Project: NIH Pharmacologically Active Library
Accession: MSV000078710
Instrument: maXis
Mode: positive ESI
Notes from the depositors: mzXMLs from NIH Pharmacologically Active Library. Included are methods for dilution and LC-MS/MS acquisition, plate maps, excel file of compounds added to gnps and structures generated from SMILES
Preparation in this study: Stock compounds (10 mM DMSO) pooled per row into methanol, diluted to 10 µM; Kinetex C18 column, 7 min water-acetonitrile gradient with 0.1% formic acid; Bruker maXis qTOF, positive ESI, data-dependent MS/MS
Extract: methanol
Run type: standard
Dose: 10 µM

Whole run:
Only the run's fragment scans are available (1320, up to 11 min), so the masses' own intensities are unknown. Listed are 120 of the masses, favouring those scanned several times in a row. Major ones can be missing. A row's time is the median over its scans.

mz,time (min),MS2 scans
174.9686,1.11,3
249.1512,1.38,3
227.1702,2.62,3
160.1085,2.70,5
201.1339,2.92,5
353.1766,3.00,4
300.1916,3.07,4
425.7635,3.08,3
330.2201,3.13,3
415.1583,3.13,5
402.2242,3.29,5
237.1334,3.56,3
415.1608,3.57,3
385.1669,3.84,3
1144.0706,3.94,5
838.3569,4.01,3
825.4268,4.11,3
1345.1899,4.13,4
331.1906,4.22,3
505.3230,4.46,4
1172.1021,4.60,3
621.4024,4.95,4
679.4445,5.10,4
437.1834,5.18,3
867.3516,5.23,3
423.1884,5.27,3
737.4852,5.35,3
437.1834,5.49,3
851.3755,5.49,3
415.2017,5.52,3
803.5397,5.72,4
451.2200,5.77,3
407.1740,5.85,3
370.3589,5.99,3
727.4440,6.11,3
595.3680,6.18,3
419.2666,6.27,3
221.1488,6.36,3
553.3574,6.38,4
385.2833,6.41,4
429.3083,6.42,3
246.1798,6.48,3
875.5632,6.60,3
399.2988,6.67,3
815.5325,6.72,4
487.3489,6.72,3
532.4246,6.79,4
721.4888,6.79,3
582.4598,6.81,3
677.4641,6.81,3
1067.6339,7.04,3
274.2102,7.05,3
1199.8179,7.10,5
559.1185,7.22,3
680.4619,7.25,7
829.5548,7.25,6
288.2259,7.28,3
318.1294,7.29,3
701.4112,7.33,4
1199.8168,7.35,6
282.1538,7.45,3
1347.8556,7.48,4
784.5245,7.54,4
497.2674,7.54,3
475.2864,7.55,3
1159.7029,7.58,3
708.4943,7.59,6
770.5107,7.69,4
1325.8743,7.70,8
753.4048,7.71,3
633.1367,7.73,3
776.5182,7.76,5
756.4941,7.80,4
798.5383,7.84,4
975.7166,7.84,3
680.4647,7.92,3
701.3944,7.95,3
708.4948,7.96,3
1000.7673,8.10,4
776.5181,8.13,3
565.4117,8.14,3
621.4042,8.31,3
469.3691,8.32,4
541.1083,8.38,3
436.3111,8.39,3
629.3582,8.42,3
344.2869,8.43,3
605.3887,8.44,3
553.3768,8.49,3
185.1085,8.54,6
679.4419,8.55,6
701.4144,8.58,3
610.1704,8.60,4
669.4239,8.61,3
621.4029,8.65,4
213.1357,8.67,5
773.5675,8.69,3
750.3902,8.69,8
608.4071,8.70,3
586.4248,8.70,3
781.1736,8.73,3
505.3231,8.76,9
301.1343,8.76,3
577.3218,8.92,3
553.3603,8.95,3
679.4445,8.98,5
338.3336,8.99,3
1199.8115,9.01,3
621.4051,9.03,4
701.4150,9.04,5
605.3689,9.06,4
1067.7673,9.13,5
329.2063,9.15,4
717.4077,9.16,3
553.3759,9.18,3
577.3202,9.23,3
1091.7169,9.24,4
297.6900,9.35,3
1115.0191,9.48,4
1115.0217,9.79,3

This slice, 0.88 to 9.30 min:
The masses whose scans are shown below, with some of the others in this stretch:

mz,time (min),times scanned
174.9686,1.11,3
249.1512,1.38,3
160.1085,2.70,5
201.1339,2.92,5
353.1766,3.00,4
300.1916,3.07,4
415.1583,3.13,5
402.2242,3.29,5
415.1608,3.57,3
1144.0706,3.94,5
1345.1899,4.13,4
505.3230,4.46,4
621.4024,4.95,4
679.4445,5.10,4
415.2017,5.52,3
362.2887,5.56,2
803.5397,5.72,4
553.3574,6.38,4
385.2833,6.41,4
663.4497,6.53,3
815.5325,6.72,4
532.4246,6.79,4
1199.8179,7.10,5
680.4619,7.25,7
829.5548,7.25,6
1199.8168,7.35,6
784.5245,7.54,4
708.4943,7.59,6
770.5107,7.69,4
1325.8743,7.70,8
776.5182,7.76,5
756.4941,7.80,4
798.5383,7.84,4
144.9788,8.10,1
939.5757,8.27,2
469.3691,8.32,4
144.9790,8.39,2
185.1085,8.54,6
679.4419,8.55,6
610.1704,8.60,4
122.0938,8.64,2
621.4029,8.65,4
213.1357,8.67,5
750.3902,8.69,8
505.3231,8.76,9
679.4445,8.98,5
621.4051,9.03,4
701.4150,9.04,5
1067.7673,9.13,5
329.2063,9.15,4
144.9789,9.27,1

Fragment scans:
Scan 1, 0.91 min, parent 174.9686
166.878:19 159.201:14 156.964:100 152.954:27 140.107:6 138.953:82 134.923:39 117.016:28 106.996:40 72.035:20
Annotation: Likely inorganic or metal-containing ion. This scan alone may not settle the call. Confidence 0.65.

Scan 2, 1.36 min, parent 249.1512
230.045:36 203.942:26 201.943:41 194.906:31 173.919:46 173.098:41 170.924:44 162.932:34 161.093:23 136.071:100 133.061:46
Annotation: Ion formula probably C14H22N2P+. This scan alone may not settle the call. Some main peaks are unassigned, so the spectrum may be mixed.

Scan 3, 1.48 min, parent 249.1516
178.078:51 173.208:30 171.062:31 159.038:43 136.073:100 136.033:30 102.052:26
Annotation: Ion formula probably C14H22N2P+. Some main peaks are unassigned, so the spectrum may be mixed.

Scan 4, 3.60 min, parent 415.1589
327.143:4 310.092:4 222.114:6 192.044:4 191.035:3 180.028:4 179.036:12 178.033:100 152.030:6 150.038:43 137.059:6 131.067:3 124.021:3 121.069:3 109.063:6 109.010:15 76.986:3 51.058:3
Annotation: Tentatively Noscapine, COc1ccc2c(c1OC)C(=O)OC2C1c2c(cc3c(c2OC)OCO3)CCN1C or a related isomer (C22H23NO7, [M+H]+). The selected precursor is its M+1 isotope peak. Confidence 0.58.

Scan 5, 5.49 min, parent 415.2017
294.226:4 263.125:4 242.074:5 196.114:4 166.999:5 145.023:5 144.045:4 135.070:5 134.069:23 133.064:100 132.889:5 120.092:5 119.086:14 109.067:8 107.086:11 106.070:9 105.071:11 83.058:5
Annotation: Ion formula probably C26H27N2O3+. Confidence 0.78.

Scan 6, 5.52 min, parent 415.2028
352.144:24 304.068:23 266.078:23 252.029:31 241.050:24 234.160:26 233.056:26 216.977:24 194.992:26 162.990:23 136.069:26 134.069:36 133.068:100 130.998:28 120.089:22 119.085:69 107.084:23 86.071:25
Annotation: Ion formula probably C26H27N2O3+. This scan alone may not settle the call. Some main peaks are unassigned, so the spectrum may be mixed.

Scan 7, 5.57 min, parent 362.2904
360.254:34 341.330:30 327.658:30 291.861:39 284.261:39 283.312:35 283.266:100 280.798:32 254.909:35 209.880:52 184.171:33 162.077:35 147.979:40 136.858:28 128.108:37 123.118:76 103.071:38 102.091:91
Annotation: Ion formula probably C19H40NO5+. This scan alone may not settle the call. Some main peaks are unassigned, so the spectrum may be mixed.

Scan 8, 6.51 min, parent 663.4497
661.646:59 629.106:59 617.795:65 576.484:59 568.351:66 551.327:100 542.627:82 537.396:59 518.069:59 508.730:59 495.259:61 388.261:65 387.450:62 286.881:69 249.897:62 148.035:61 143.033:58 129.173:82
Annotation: Ion formula probably C42H64O4P+. This scan alone may not settle the call.

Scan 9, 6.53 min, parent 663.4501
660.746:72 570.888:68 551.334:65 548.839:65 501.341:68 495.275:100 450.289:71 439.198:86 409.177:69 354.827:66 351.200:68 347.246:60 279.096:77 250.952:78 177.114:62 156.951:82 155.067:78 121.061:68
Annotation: Ion formula probably C42H64O4P+. This scan alone may not settle the call.

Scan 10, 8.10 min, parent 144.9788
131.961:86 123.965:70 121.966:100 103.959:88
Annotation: Likely inorganic or metal-containing ion. This scan alone may not settle the call. Confidence 0.62.

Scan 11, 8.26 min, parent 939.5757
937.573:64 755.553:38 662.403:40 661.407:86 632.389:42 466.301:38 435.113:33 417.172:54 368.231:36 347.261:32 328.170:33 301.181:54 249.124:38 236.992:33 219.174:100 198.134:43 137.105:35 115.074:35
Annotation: Ion formula probably C56H86NaO6P2+. This ion alone may not settle the call. Confidence 0.61.

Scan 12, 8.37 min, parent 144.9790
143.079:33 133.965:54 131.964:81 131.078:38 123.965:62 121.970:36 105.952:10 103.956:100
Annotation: Likely inorganic or metal-containing ion. Confidence 0.80.

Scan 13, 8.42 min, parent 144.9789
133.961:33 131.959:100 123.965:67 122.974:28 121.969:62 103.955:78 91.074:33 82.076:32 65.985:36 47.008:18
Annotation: Likely inorganic or metal-containing ion. Confidence 0.80.

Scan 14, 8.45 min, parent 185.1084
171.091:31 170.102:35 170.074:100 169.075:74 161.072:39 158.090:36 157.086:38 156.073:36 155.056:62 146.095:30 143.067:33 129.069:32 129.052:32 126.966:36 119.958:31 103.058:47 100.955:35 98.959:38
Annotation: Ion formula probably C12H13N2+. This scan alone may not settle the call. Some main peaks are unassigned, so the spectrum may be mixed.

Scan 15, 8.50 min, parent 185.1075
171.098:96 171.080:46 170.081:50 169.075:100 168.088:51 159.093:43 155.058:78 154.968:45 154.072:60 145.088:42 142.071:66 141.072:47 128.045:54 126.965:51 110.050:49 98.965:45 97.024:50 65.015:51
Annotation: Ion formula probably C12H13N2+. This scan alone may not settle the call. Some main peaks are unassigned, so the spectrum may be mixed.

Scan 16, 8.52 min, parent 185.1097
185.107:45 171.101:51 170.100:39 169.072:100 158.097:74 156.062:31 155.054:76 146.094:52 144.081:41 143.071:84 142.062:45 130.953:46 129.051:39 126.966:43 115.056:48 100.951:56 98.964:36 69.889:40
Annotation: Losses from the precursor: HCN to 158.097. Ion formula probably C12H13N2+. This scan alone may not settle the call. Some main peaks are unassigned, so the spectrum may be mixed.

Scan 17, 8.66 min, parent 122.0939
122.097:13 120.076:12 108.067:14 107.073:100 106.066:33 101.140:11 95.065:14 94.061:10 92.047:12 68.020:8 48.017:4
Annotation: Likely formula C8H11N ([M+H]+, ion C8H12N+). Confidence 0.87.
Structure candidates for C8H11N [M+H]+, most likely first:
  N,N-Dimethylaniline, CN(C)c1ccccc1 0.21
  something else 0.79

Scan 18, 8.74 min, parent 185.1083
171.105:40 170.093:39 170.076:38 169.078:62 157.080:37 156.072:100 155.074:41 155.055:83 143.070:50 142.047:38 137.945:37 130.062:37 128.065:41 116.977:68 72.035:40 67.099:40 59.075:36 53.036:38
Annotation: Ion formula probably C12H13N2+. This scan alone may not settle the call. Some main peaks are unassigned, so the spectrum may be mixed.

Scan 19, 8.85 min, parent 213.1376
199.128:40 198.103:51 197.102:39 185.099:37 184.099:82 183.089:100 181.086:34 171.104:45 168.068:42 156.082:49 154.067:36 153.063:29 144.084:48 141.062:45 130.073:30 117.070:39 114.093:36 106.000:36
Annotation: Ion formula probably C14H17N2+. Some main peaks are unassigned, so the spectrum may be mixed.

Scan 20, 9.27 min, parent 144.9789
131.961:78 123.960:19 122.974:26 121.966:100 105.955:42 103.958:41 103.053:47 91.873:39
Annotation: Likely inorganic or metal-containing ion. This scan alone may not settle the call. Confidence 0.63.

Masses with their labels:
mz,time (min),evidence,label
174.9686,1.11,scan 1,probably an inorganic or metal-containing ion
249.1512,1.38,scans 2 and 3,tentatively C14H22N2P+ (the spectrum may be mixed)
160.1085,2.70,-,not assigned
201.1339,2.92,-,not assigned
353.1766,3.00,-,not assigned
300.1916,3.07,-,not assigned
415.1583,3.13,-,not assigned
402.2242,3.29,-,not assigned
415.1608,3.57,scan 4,perhaps an isotope peak of C22H24NO7+
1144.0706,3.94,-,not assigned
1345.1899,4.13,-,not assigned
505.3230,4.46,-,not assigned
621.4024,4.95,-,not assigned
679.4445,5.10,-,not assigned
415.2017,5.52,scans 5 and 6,tentatively C26H27N2O3+
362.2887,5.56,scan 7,tentatively C19H40NO5+ (the spectrum may be mixed)
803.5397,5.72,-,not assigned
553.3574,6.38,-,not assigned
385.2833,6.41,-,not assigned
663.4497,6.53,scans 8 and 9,"tentatively C42H64O4P+, in a PEG-type series, so probably a contaminant"
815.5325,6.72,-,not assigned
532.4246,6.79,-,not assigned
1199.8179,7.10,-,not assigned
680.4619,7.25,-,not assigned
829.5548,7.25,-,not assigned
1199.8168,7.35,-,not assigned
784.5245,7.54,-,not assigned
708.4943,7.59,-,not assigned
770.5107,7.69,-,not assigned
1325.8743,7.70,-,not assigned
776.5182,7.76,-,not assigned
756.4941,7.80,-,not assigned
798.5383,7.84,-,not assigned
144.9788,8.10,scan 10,probably an inorganic or metal-containing ion
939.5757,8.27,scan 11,tentatively C56H86NaO6P2+
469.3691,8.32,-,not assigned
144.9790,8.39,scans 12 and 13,probably an inorganic or metal-containing ion
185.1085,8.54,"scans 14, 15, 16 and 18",tentatively C12H13N2+ (the spectrum may be mixed)
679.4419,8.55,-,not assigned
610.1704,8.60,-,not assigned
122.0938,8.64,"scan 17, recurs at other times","probably C8H11N [M+H]+ (perhaps background, or a peak's tail)"
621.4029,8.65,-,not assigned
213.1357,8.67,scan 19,tentatively C14H17N2+ (the spectrum may be mixed)
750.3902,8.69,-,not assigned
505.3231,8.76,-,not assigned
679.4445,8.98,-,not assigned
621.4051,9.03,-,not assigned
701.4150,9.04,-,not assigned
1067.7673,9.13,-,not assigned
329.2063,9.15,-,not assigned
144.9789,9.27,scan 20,probably an inorganic or metal-containing ion